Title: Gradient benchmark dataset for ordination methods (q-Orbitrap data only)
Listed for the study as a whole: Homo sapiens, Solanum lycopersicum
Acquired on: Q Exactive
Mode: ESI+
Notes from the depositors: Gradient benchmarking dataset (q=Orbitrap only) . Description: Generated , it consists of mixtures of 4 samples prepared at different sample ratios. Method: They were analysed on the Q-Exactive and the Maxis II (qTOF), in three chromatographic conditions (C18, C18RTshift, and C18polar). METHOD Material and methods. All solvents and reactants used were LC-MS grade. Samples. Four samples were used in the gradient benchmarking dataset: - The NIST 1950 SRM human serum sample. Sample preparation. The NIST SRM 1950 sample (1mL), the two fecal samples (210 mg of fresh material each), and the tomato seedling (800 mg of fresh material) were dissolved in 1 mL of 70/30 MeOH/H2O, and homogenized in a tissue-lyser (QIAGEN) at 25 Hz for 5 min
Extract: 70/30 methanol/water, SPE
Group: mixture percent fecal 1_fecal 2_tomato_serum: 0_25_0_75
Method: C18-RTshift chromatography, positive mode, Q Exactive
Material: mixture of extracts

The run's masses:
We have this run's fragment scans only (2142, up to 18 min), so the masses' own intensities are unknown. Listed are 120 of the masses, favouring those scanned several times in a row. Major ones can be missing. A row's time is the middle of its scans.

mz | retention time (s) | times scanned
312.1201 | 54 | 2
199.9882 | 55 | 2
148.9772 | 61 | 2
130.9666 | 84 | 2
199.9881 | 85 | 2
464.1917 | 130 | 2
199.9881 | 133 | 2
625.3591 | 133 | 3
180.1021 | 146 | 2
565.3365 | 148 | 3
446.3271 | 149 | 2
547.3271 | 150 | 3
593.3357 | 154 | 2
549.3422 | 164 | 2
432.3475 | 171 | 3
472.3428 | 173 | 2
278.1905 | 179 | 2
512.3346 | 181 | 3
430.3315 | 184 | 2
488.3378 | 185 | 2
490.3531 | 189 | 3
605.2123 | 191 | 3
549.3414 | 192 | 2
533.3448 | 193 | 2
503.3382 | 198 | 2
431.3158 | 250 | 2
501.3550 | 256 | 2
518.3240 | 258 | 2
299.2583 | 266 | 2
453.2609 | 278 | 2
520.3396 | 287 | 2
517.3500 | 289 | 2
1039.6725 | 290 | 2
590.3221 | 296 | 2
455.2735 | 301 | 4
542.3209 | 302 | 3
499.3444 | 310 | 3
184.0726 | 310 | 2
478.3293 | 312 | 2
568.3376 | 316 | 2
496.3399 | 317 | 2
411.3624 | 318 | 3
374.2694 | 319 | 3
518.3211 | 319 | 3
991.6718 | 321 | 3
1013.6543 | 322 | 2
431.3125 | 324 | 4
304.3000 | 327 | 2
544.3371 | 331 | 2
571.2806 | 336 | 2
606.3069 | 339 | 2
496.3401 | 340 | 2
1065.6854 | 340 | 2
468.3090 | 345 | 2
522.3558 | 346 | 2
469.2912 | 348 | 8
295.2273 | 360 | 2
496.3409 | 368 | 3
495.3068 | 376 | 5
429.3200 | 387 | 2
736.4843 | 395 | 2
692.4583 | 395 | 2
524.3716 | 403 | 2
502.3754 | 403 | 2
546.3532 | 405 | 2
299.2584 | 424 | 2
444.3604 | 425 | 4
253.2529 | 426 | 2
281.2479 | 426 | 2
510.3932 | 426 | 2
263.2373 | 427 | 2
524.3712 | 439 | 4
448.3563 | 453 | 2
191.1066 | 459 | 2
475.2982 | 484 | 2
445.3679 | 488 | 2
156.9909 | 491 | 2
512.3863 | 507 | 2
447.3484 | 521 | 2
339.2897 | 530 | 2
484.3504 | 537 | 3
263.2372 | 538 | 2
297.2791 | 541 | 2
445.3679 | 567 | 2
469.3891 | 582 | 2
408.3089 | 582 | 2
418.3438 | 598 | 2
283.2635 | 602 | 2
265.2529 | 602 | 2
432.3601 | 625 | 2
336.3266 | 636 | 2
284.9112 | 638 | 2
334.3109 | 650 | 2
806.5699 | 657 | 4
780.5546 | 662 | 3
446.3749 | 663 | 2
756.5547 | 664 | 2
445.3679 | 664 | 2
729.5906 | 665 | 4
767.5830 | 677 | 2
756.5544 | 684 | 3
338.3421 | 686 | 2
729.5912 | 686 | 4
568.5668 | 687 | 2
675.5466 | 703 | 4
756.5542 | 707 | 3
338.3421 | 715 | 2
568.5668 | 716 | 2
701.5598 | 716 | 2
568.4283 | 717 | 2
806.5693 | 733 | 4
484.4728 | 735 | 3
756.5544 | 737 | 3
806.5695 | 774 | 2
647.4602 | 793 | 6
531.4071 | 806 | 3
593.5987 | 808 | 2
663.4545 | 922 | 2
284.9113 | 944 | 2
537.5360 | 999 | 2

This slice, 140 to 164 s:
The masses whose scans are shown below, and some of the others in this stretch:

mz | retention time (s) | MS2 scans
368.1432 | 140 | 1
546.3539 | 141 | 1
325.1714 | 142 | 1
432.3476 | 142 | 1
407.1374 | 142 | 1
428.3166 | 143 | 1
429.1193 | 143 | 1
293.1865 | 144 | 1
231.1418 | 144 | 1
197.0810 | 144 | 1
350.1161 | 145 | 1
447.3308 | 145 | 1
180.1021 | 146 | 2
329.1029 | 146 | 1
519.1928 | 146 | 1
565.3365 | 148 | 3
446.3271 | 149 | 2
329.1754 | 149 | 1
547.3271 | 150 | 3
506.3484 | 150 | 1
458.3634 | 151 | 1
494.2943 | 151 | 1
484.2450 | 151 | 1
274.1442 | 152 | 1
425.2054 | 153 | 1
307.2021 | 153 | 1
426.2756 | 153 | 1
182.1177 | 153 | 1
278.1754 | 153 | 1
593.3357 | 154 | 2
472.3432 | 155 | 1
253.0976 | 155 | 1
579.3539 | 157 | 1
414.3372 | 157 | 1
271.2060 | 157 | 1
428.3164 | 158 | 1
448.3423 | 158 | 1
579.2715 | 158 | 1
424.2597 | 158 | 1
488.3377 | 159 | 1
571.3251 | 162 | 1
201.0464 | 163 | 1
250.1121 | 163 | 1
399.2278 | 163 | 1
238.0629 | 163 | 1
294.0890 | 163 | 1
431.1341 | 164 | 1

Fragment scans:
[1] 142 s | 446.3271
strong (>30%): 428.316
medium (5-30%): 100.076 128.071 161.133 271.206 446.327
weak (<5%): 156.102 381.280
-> Peaks explained: 428.316 C27H42NO3+, 271.206 C19H27O+, 161.133 C12H17+, 128.071 C6H10NO2+. Ion formula C27H44NO4+; adduct and structure open. Confidence 1.00. Likely class: Steroids and steroid derivatives.

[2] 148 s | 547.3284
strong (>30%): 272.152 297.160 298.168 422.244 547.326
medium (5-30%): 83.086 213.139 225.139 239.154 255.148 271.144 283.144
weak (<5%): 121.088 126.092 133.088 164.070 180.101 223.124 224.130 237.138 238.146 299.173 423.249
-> Ion C32H43N4O4+, likely [M+H]+ of C32H42N4O4; structure open. This scan alone may not settle the call. Confidence 0.74.

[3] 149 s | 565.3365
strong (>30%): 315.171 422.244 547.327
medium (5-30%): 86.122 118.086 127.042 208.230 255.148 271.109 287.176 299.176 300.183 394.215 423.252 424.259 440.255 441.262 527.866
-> Mass differences fit H2O to 547.327. Low-mass fragments fit 118.086 C5H12NO2+. Candidate ion formulas, none certain: C30H46N4NaO5+ 0.16.

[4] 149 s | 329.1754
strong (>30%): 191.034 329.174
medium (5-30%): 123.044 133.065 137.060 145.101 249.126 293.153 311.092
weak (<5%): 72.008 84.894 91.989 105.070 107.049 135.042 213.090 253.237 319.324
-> Mass differences fit 2 H2O to 293.153. Assigned product ions: 191.034 C10H7O4+, 137.060 C8H9O2+, 133.065 C9H9O+, 123.044 C7H7O2+. Ion C20H25O4+, likely [M+H]+ of C20H24O4; structure open. Confidence 0.72.
Structure candidates for C20H24O4 [M+H]+, most likely first:
- COc1cc(CC(C)C(C)Cc2ccc3c(c2)OCO3)ccc1O 23%
- none of these 77%

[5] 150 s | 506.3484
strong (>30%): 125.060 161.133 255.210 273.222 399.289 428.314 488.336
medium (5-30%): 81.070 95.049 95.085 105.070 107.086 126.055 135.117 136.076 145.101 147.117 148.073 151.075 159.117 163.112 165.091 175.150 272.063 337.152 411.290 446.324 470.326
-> Tentative composition C29H48NO6+. Another ion of the same compound would help confirm this. Confidence 0.60.

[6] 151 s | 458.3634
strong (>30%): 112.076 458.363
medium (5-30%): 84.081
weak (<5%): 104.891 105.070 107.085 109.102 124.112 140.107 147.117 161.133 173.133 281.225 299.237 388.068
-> Peaks explained: 161.133 C12H17+, 124.112 C8H14N+, 112.076 C6H10NO+, 84.081 C5H10N+. Ion formula C29H48NO3+; adduct and structure open. Confidence 0.99.
Structure candidates for C29H47NO3 [M+H]+, most likely first:
- CC1=C(CC2CCCC3CC(=O)CCC32C)C(C)CCC2(C1)OC1CC(C)CN(O)C1C2C 17%
- CCOC12CC(C)CNC1C(C)C1C(CC3C4CCC5CC(=O)CCC5(C)C4CCC31C)O2 (in silico) 7%
- CC(=O)N1CC(C)CCC12OC1CC3C4CCC5CC(O)CCC5(C)C4CCC3(C)C1C2C 3%
- none of these 73%

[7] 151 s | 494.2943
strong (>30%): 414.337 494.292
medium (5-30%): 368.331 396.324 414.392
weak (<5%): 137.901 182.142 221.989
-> Mass differences fit SO3 to 414.337. Peaks explained: 414.337 C27H44NO2+, 368.331 C26H42N+. Tentative composition C27H44NO5S+. Confidence 0.72.

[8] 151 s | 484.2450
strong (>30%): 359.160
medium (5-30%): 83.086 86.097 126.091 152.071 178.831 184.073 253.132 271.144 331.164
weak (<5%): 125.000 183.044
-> Peaks explained: 359.160 C19H23N2O5+, 331.164 C18H23N2O4+, 271.144 C16H19N2O2+, 152.071 C8H10NO2+, 86.097 C5H12N+, 83.086 C6H11+. Tentative composition C26H34N3O6+. Confidence 0.74.

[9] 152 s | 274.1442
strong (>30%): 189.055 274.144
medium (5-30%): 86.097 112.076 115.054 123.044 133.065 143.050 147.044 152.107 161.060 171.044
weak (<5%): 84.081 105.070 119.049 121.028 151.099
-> [M+H]+ of C16H19NO3; a weak lead is O=C(C=CC=Cc1ccc(O)c(O)c1)N1CCCCC1 or something close to it. Confidence 0.51.
Structure candidates for C16H19NO3 [M+H]+, most likely first:
- O=C(C=CC=Cc1ccc(O)c(O)c1)N1CCCCC1 38%
- O=C(C=CC=Cc1cccc(O)c1O)N1CCCCC1 (in silico) 3%
- none of these 59%

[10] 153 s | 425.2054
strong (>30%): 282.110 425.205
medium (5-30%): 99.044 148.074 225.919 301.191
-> Ion formula C22H30N2NaO5+; adduct and structure open. Confidence 0.92.

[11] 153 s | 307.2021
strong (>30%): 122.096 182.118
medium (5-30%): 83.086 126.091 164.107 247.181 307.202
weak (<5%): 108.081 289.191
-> Fragment formulas: 182.118 C10H16NO2+, 122.096 C8H12N+. Tentative composition C17H27N2O3+. Confidence 0.51.

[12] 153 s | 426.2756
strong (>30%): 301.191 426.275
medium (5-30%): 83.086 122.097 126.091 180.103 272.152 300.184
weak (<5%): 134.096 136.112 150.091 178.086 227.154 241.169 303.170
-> Peaks explained: 301.191 C18H25N2O2+, 122.097 C8H12N+. Tentative composition C25H36N3O3+. Confidence 0.69.

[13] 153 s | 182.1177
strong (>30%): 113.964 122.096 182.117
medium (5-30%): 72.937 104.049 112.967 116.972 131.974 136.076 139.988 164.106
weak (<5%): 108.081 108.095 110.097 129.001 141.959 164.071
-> Assigned ions: 164.106 C10H14NO+, 136.076 C8H10NO+, 122.096 C8H12N+, 104.049 C7H6N+. Ion C10H16NO2+, likely [M+H]+ of C10H15NO2; structure open. Confidence 0.94.
Structure candidates for C10H15NO2 [M+H]+, most likely first:
- 3-(2,4,5-trimethyl-1H-pyrrol-3-yl)propanoic acid, Cc1[nH]c(C)c(CCC(=O)O)c1C 6%
- 3-(3,4,5-trimethyl-1H-pyrrol-2-yl)propanoic acid, Cc1[nH]c(CCC(=O)O)c(C)c1C 6%
- none of these 88%

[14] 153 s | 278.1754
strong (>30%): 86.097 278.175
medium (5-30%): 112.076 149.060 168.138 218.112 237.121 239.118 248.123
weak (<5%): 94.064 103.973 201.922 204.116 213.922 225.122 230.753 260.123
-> Low-mass fragments fit 168.138 C10H18NO+, 112.076 C6H10NO+, 86.097 C5H12N+. Candidate ion formulas, none certain: C16H24NO3+ 0.48.

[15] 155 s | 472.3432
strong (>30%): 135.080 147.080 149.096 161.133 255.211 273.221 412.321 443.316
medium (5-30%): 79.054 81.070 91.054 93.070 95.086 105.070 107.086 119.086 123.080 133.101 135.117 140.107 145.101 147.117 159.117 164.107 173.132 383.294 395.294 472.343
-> Peaks explained: 412.321 C27H42NO2+, 273.221 C19H29O+, 161.133 C12H17+, 135.080 C9H11O+. Ion formula C29H46NO4+; adduct and structure open. Confidence 0.99. Likely class: Steroids and steroid derivatives.

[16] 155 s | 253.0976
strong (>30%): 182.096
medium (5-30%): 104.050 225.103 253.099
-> Mass differences fit CO to 225.103. Assigned ions: 225.103 C14H13N2O+, 182.096 C13H12N+, 104.050 C7H6N+. [M+H]+ of C15H12N2O2; probably phenytoin, O=C1NC(=O)C(c2ccccc2)(c2ccccc2)N1 or a near isomer. Confidence 0.76.
Structure candidates for C15H12N2O2 [M+H]+, most likely first:
- phenytoin, O=C1NC(=O)C(c2ccccc2)(c2ccccc2)N1 49%
- 5-imino-4,4-diphenyl-1,3-oxazolidin-2-one, N=C1OC(=O)NC1(c1ccccc1)c1ccccc1 7%
- 5,5-diphenylpyrazolidine-3,4-dione, O=C1NNC(c2ccccc2)(c2ccccc2)C1=O 6%
- 6,6-diphenyl-4H-1,3,4-oxadiazin-5-one, O=C1NN=COC1(c1ccccc1)c1ccccc1 4%
- none of these 34%

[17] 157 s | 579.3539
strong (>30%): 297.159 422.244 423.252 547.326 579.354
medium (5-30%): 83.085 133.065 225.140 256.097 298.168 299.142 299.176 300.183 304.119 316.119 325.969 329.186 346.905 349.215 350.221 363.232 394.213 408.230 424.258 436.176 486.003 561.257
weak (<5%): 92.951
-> Mass differences fit CH4O to 547.326. Ion C33H47N4O5+, likely [M+H]+ of C33H46N4O5; structure open. This scan alone may not settle the call. Confidence 0.74.

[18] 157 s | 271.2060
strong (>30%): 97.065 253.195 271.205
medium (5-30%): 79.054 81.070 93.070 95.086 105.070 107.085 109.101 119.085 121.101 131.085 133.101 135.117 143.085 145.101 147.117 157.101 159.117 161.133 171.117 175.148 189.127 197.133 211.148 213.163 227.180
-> Fragment formulas: 253.195 C19H25+, 213.163 C16H21+, 171.117 C13H15+, 97.065 C6H9O+. Ion formula C19H27O+; adduct and structure open. Confidence 1.00.

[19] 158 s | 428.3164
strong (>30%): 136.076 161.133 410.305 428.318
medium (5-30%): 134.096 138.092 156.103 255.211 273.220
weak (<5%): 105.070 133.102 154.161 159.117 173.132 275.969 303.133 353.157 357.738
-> Fragment formulas: 410.305 C27H40NO2+, 273.220 C19H29O+, 161.133 C12H17+, 136.076 C8H10NO+. Ion formula C27H42NO3+; adduct and structure open. Confidence 1.00. Likely class: Steroids and steroid derivatives.

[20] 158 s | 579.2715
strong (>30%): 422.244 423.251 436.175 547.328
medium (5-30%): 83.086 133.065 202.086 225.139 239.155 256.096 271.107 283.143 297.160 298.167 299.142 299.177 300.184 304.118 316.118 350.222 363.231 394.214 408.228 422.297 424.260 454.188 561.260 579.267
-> Mass differences fit H2O to 561.260. Low-mass fragments fit 83.086 C6H11+.

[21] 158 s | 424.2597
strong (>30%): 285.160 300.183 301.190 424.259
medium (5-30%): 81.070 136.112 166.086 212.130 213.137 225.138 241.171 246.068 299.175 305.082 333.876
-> Tentative composition C25H34N3O3+. Possibly formed in the source. Confidence 0.60.

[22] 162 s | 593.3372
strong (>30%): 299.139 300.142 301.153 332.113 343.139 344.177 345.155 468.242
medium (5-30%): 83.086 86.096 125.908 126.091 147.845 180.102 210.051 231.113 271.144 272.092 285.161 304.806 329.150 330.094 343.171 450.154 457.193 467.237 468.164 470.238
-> Low-mass fragments fit 86.096 C5H12N+, 83.086 C6H11+. Candidate ion formulas, none certain: C30H49N4O6S+ 0.14.

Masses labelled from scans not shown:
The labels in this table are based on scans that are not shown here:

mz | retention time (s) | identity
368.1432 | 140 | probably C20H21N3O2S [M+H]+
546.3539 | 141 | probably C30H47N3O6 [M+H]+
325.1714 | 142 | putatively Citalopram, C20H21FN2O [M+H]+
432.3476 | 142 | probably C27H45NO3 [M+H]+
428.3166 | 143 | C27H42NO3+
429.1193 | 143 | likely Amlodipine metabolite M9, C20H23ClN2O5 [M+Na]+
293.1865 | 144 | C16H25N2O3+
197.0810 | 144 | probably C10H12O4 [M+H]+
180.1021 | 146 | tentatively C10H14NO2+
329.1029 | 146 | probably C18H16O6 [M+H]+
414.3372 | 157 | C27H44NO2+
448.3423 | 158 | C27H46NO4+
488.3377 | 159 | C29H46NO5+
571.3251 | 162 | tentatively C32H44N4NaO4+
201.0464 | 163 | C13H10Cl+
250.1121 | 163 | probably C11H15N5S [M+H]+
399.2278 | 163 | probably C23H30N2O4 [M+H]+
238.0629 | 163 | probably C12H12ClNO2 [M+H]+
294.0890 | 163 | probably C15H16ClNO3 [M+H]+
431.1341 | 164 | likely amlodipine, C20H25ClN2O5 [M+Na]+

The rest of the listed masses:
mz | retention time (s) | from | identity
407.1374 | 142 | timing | probably [M+H]+ of the molecule that gives 429.1193 (likely Amlodipine metabolite M9)
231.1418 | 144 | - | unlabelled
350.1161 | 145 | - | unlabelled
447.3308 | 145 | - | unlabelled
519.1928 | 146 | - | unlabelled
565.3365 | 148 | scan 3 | unlabelled
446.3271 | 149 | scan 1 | C27H44NO4+
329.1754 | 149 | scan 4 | probably C20H24O4 [M+H]+
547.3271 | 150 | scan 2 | probably C32H42N4O4 [M+H]+
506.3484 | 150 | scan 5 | tentatively C29H48NO6+
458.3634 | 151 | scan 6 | C29H48NO3+
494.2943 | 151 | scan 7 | tentatively C27H44NO5S+
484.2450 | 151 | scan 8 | tentatively C26H34N3O6+
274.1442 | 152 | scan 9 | tentatively O=C(C=CC=Cc1ccc(O)c(O)c1)N1CCCCC1 or an isomer, C16H19NO3 [M+H]+
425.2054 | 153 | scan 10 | C22H30N2NaO5+
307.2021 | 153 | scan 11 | tentatively C17H27N2O3+
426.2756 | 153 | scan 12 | tentatively C25H36N3O3+
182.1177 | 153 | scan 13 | probably C10H15NO2 [M+H]+
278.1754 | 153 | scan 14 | unlabelled
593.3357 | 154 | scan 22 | unlabelled
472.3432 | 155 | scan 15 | C29H46NO4+
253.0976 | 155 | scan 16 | likely phenytoin or an isomer, C15H12N2O2 [M+H]+
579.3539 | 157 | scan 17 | probably C33H46N4O5 [M+H]+
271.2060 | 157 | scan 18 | C19H27O+
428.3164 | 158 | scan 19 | C27H42NO3+
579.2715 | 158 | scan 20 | unlabelled
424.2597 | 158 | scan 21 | tentatively C25H34N3O3+

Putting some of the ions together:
- At 143 s, 2 masses probably come from one molecule, likely Amlodipine metabolite M9 (C20H23ClN2O5): 429.1193 [M+Na]+ and 407.1374 [M+H]+.